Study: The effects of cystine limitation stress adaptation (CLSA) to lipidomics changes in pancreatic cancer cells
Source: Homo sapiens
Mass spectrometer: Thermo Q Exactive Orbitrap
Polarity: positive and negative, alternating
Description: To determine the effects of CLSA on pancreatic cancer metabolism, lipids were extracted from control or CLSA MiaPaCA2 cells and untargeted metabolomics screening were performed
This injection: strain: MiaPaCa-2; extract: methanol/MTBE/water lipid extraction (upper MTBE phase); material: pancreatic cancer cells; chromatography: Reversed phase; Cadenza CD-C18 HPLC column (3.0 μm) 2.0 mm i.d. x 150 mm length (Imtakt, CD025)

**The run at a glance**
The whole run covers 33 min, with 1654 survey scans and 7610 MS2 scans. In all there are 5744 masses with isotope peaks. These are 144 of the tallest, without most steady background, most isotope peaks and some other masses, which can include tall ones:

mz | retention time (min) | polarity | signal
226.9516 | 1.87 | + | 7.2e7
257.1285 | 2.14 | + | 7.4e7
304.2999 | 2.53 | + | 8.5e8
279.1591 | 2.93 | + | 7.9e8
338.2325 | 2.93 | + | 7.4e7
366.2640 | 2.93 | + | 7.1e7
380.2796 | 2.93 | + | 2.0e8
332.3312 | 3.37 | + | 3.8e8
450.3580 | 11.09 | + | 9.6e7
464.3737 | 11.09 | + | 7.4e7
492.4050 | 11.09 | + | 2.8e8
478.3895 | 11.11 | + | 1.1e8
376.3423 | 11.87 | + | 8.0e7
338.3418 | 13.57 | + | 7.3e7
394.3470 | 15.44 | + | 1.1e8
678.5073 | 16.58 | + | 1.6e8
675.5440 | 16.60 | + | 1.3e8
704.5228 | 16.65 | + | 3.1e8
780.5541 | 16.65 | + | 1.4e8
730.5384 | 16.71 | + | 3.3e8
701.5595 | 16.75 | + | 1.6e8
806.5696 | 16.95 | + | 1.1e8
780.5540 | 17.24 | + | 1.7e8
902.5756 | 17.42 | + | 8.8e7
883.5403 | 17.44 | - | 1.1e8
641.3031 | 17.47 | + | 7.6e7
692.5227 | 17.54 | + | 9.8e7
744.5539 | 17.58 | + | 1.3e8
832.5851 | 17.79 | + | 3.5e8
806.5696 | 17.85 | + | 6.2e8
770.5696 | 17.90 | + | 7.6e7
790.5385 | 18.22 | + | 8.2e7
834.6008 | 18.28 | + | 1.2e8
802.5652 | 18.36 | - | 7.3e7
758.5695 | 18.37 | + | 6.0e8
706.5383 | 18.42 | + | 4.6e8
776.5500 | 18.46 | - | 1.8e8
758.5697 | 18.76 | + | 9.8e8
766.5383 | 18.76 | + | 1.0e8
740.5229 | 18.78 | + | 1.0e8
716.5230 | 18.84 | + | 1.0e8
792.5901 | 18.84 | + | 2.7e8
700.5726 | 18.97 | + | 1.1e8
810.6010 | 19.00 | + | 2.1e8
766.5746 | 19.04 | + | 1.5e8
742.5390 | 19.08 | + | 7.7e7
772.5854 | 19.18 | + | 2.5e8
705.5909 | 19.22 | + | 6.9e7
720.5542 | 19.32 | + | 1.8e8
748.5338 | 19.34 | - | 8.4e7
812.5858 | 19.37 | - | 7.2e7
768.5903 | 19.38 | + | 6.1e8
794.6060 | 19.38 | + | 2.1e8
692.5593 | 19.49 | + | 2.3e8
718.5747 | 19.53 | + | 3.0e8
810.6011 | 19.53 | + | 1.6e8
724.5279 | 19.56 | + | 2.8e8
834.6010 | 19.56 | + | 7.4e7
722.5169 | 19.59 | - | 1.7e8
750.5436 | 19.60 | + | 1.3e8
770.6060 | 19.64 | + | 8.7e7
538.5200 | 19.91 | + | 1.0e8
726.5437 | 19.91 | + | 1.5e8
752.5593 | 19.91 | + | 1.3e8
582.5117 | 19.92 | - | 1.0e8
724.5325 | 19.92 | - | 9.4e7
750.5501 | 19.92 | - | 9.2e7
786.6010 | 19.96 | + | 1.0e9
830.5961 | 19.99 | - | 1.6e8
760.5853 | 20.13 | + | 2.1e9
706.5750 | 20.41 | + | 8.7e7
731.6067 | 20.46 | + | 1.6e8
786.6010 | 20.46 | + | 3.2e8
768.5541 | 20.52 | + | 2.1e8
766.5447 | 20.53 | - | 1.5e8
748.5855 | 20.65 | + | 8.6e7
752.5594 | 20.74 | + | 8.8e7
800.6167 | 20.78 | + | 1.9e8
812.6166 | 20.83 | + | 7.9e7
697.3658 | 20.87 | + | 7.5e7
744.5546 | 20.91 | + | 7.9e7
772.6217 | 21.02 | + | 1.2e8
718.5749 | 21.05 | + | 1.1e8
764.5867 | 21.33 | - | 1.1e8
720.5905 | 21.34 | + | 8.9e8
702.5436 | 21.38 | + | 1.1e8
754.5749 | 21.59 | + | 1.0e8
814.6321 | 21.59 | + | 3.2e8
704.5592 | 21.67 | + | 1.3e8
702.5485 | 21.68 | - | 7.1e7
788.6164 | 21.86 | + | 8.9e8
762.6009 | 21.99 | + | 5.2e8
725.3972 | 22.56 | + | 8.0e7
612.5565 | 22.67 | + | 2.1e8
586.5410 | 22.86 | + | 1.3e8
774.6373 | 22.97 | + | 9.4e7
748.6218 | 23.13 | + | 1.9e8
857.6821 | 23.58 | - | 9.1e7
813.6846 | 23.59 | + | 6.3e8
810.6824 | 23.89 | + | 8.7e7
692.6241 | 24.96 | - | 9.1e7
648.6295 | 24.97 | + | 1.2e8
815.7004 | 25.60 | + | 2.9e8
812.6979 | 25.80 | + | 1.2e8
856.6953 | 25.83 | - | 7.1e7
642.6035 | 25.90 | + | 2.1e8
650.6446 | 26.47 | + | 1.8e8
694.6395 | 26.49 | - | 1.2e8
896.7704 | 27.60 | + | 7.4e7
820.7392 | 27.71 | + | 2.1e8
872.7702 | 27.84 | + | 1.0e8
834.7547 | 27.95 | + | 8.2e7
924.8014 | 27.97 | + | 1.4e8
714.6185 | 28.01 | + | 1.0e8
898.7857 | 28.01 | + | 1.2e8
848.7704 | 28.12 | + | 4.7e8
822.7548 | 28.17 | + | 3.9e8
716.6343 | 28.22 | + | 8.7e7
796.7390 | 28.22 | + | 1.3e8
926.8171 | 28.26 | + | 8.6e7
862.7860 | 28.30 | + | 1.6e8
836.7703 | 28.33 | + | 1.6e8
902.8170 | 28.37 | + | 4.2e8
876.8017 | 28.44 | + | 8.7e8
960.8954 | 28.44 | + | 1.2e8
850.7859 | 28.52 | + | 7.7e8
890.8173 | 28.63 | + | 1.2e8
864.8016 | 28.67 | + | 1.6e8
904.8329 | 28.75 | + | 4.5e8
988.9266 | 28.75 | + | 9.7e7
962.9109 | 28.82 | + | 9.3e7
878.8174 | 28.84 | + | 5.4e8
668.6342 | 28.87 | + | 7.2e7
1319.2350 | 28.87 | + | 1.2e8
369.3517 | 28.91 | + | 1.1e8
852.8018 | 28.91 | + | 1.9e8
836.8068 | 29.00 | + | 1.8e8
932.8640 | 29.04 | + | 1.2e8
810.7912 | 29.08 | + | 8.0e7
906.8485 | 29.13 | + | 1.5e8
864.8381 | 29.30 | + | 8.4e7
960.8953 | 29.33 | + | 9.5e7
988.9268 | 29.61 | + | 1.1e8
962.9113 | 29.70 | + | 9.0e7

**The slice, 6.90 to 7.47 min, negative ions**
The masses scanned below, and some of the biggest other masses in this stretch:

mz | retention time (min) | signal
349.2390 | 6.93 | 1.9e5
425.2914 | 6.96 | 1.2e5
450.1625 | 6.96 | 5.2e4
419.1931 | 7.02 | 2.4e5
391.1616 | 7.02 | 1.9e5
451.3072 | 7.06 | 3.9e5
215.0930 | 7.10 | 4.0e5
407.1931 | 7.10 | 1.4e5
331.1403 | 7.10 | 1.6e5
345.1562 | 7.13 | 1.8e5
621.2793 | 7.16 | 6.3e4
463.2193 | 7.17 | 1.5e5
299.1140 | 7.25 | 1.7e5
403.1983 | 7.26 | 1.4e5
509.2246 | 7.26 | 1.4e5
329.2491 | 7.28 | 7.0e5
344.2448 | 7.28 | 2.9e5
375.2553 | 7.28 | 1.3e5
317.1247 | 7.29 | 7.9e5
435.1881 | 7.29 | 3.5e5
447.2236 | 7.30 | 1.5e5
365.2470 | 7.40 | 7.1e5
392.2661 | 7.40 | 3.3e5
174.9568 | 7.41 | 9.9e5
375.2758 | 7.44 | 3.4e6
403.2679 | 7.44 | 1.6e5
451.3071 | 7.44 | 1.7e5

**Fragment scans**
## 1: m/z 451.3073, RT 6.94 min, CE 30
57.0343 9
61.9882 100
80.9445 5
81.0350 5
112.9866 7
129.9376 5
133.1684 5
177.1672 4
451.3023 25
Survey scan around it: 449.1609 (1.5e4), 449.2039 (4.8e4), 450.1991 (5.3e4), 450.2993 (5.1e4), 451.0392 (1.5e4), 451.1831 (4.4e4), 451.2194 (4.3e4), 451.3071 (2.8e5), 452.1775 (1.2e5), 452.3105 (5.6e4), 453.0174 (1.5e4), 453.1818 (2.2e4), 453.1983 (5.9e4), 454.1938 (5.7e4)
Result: Fragments with one fitting formula: 81.0350 C5H5O-, 57.0343 C3H5O-.

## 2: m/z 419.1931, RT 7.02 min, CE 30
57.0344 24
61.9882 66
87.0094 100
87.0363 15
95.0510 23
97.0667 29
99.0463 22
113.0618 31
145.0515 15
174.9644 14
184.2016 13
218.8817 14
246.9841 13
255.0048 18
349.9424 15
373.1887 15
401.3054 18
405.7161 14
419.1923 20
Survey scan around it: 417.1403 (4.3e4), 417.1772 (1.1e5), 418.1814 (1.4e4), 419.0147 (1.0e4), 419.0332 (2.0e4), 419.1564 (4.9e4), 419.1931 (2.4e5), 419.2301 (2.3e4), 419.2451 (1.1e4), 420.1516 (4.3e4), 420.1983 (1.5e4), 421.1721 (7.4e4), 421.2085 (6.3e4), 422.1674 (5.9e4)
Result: Probably not a sample metabolite as such: magnesium adduct ion, MgC18H34NO6Cl-.

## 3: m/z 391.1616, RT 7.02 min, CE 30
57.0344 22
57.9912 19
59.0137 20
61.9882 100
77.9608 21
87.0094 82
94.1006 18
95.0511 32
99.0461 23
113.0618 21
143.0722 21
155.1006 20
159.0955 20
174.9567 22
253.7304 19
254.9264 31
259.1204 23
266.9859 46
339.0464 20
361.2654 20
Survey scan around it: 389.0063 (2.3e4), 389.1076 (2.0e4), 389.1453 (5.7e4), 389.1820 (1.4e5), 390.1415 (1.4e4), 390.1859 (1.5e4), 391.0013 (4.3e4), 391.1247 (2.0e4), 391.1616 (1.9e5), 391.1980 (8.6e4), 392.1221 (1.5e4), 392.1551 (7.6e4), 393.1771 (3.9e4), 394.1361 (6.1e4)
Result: Precursor loses C5H8O4 to 259.1204. Fragments with one fitting formula: 143.0722 C7H11O3-, 95.0511 C6H7O-, 87.0094 C3H3O3-, 59.0137 C2H3O2-, 57.0344 C3H5O-.

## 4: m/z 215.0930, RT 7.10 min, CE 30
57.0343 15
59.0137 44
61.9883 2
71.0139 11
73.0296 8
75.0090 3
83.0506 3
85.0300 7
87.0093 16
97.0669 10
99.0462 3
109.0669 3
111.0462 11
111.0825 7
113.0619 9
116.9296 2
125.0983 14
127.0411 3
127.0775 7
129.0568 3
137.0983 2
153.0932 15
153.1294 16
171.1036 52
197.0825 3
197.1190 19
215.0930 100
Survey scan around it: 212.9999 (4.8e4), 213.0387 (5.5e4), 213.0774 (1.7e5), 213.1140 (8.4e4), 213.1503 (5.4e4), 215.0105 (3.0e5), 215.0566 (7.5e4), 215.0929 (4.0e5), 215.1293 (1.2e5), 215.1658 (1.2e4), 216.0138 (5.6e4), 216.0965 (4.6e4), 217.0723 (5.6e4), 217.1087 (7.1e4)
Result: Tentative composition C10H15O5-. The spectrum may be mixed.
Peak assignments: 57.0343 = C3H5O- (C7H10O4 lost) | 59.0137 = C2H3O2- (C8H12O3 lost) | 71.0139 = C3H3O2- (C7H12O3 lost) | 73.0296 = C3H5O2- (C7H10O3 lost) | 75.0090 = C2H3O3- (C8H12O2 lost) | 83.0506 = C5H7O- (C5H8O4 lost) | 85.0300 = C4H5O2- (C6H10O3 lost) | 87.0093 = C3H3O3- (C7H12O2 lost) | 97.0669 = C6H9O- (C4H6O4 lost) | 99.0462 = C5H7O2- (C5H8O3 lost) | 109.0669 = C7H9O- (C3H6O4 lost) | 111.0462 = C6H7O2- (C4H8O3 lost) | 111.0825 = C7H11O- (C3H4O4 lost) | 113.0619 = C6H9O2- (C4H6O3 lost) | 125.0983 = C8H13O- (C2H2O4 lost) | 127.0411 = C6H7O3- (C4H8O2 lost) | 127.0775 = C7H11O2- (C3H4O3 lost) | 129.0568 = C6H9O3- (C4H6O2 lost) | 153.0932 = C9H13O2- (CH2O3 lost) | 171.1036 = C9H15O3- (CO2 lost) | 197.0825 = C10H13O4- (H2O lost) | 215.0930 = C10H15O5- (precursor)

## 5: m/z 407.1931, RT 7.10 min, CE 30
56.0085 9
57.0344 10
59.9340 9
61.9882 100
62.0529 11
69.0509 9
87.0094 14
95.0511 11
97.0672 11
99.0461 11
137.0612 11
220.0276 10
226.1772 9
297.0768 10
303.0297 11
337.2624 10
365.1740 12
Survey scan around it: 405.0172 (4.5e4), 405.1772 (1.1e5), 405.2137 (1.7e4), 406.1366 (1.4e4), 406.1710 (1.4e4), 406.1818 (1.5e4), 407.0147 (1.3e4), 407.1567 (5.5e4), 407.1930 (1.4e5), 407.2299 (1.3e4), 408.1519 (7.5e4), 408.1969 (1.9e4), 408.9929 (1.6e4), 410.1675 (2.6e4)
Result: Fragments with one fitting formula: 87.0094 C3H3O3-, 57.0344 C3H5O-.

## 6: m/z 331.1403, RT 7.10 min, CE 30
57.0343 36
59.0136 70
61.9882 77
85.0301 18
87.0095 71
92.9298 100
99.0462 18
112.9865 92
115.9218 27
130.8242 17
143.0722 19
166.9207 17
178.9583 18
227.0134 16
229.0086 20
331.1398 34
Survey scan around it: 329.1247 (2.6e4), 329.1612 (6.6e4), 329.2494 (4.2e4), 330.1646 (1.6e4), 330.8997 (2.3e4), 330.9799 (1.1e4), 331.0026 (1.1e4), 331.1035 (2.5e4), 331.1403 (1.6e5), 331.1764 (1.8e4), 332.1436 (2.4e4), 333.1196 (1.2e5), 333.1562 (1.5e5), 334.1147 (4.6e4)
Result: Fragments with one fitting formula: 143.0722 C7H11O3-, 87.0095 C3H3O3-, 85.0301 C4H5O2-, 59.0136 C2H3O2-, 57.0343 C3H5O-.

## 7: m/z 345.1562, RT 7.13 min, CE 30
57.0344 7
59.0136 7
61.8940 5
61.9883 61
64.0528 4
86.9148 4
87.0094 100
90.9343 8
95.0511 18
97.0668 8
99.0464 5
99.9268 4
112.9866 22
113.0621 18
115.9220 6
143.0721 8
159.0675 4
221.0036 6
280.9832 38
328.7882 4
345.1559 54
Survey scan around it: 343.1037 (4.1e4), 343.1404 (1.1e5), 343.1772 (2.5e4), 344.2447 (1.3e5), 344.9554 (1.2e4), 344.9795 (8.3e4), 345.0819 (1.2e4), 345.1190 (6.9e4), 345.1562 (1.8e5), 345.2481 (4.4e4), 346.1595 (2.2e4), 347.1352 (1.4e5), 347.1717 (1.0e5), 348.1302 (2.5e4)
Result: Tentative composition C16H25O8-. The call may need more than this one scan. The spectrum may be mixed.

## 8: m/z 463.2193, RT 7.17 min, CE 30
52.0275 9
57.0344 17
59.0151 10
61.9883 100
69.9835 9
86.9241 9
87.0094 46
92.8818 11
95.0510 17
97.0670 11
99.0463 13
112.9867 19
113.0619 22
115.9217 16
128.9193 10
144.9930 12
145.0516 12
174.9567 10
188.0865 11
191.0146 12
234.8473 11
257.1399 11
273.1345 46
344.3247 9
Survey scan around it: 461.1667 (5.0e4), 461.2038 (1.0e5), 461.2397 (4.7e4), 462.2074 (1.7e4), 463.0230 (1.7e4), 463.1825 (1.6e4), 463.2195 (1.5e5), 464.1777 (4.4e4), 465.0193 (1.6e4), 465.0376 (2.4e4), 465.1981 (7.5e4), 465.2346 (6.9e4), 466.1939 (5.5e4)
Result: Fragments with one fitting formula: 95.0510 C6H7O-, 87.0094 C3H3O3-, 57.0344 C3H5O-.

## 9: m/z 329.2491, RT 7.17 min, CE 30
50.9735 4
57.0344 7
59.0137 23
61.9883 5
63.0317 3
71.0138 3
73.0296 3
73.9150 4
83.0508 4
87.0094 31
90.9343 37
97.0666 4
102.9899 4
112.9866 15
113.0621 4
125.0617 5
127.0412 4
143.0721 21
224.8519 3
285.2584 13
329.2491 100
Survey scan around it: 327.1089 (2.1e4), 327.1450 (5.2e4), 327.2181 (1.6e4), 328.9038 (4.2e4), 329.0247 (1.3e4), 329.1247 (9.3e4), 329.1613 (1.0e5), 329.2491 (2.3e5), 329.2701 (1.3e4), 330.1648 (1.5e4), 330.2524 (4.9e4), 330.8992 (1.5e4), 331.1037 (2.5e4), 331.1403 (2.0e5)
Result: Precursor loses CO2 to 285.2584. Fragments with one fitting formula: 125.0617 C7H9O2-, 97.0666 C6H9O-, 87.0094 C3H3O3-, 83.0508 C5H7O-, 73.0296 C3H5O2-, 71.0138 C3H3O2-, 59.0137 C2H3O2-, 57.0344 C3H5O-. The spectrum may be mixed.

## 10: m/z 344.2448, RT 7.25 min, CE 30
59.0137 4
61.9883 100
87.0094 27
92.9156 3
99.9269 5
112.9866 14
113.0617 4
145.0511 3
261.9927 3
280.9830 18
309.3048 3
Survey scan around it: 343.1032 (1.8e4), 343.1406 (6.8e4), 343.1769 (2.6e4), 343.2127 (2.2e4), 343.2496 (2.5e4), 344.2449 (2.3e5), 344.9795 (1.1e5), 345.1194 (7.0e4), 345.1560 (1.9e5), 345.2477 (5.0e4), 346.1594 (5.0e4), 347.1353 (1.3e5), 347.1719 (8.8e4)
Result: Tentative formulas, best first: C18H34NO5-, score 0.69. Fragments with one fitting formula: 87.0094 C3H3O3-.

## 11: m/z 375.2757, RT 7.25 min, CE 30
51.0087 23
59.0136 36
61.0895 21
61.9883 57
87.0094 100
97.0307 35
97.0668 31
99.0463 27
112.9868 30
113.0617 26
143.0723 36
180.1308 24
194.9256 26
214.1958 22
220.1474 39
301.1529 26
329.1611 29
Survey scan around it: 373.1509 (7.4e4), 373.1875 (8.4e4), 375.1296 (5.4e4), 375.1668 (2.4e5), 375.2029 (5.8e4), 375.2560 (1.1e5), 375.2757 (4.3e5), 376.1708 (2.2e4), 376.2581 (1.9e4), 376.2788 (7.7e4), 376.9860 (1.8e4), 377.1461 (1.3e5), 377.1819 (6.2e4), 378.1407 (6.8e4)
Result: Tentative composition C20H39O6-. The spectrum may be mixed.

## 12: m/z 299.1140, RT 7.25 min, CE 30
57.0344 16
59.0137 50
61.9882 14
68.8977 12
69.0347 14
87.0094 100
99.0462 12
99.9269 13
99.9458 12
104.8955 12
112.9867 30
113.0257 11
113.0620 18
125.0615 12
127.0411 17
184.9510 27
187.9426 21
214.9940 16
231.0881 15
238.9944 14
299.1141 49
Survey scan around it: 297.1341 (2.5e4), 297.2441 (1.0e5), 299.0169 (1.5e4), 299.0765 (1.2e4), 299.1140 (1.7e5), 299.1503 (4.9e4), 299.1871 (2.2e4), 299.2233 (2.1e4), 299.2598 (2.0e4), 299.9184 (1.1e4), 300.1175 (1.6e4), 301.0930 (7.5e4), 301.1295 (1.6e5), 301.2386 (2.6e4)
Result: Tentative composition C14H19O7-. This scan alone may not settle the call.
Peak assignments: 57.0344 = C3H5O- | 59.0137 = C2H3O2- | 69.0347 = C4H5O- | 87.0094 = C3H3O3- | 99.0462 = C5H7O2- | 125.0615 = C7H9O2- (C7H10O5 lost) | 127.0411 = C6H7O3- (C8H12O4 lost) | 231.0881 = C10H15O6- (C4H4O lost) | 299.1141 = C14H19O7- (precursor)

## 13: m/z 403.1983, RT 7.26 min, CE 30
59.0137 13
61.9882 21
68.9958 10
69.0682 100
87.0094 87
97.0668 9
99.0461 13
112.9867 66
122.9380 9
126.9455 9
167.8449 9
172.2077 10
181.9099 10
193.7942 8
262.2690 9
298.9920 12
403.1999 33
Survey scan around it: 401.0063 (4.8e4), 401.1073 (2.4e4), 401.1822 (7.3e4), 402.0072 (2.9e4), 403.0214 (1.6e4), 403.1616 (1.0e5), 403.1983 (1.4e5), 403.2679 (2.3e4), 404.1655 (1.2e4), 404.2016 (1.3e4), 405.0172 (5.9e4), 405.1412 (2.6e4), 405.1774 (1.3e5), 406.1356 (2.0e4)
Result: Tentative composition C19H31O9-. The call may need more than this one scan.

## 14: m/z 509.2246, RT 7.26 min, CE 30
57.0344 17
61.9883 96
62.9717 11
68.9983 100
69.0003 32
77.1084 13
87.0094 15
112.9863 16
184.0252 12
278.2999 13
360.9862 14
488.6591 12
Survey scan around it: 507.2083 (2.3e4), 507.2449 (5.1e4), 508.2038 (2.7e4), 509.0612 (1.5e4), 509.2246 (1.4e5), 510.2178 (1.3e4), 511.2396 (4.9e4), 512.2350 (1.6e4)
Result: Fragments with one fitting formula: 87.0094 C3H3O3-, 57.0344 C3H5O-.

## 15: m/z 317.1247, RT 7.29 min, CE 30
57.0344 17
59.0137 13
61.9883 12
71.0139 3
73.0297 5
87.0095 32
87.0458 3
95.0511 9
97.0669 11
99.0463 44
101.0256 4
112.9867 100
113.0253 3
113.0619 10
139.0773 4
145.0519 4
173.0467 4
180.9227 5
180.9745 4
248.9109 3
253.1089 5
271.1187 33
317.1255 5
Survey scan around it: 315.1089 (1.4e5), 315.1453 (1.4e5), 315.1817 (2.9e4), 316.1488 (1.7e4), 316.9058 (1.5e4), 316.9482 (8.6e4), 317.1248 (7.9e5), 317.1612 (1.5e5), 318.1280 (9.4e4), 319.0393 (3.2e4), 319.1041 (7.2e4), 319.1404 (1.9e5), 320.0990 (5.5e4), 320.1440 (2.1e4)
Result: Tentative composition C14H21O8-. Another ion of the same compound would help confirm this.

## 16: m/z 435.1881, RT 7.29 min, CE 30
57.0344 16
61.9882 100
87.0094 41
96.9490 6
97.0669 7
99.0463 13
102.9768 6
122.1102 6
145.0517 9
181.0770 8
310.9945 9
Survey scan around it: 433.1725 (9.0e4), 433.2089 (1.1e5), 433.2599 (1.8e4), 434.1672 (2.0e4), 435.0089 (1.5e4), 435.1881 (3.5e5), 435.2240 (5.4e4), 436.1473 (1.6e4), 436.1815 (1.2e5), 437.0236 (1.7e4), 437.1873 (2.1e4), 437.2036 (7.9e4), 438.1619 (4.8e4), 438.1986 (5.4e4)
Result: Tentative formulas, best first: C20H27N4O7-, score 0.11. Fragments with one fitting formula: 87.0094 C3H3O3-, 57.0344 C3H5O-.

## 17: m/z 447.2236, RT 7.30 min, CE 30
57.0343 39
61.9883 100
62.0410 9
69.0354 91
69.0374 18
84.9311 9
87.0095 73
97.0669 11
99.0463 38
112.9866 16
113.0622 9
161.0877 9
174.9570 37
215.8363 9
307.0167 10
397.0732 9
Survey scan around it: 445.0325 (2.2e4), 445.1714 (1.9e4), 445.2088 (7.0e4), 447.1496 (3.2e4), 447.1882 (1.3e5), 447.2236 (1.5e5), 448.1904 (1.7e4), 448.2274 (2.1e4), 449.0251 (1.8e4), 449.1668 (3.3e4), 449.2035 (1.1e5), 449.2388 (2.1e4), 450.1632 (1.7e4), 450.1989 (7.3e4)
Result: Fragments with one fitting formula: 87.0095 C3H3O3-, 57.0343 C3H5O-. The spectrum may be mixed.

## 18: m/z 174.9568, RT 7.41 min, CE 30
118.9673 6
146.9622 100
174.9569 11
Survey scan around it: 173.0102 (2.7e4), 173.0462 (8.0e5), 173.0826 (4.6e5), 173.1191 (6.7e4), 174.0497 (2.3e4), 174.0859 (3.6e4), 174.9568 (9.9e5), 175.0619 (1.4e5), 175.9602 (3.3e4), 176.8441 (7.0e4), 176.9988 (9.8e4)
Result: Reads as inorganic or metal-containing ion.

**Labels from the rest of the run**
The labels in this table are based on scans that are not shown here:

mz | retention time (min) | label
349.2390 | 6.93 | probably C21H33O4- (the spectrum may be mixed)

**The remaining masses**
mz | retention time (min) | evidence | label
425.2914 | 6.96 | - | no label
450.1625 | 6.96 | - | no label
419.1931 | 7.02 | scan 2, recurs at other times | probably a magnesium adduct ion (perhaps background, or a peak's tail)
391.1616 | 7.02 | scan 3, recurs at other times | no label (perhaps background, or a peak's tail)
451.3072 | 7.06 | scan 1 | no label
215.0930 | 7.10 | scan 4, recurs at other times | tentatively C10H15O5- (the spectrum may be mixed) (perhaps background, or a peak's tail)
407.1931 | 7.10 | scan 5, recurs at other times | no label (perhaps background, or a peak's tail)
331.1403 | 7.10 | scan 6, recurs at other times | no label (perhaps background, or a peak's tail)
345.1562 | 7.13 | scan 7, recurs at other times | tentatively C16H25O8- (the spectrum may be mixed) (perhaps background, or a peak's tail)
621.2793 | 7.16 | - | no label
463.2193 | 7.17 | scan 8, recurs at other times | no label (perhaps background, or a peak's tail)
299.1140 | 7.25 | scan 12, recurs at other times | tentatively C14H19O7- (perhaps background, or a peak's tail)
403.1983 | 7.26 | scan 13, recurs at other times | tentatively C19H31O9- (perhaps background, or a peak's tail)
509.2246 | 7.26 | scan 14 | no label
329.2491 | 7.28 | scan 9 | no label
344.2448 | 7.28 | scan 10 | no label
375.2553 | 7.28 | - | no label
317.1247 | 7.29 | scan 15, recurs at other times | tentatively C14H21O8- (perhaps background, or a peak's tail)
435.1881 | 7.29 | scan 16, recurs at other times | no label (perhaps background, or a peak's tail)
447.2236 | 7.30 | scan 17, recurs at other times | no label (perhaps background, or a peak's tail)
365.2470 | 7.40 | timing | probably [M+Cl]- of the molecule that gives 375.2758 (tentatively C19H38O4)
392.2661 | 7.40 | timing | probably [M+NO3]- of the molecule that gives 375.2758 (tentatively C19H38O4)
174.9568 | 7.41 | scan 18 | probably an inorganic or metal-containing ion
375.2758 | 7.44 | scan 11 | tentatively C20H39O6- (the spectrum may be mixed), which with 365.2470 and 392.2661 fits [M+HCOO]- of C19H38O4
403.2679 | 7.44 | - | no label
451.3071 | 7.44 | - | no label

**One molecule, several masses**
- At 7.44 min, 3 masses probably come from one molecule, C19H38O4: 375.2758 [M+HCOO]-, 365.2470 [M+Cl]- and 392.2661 [M+NO3]-.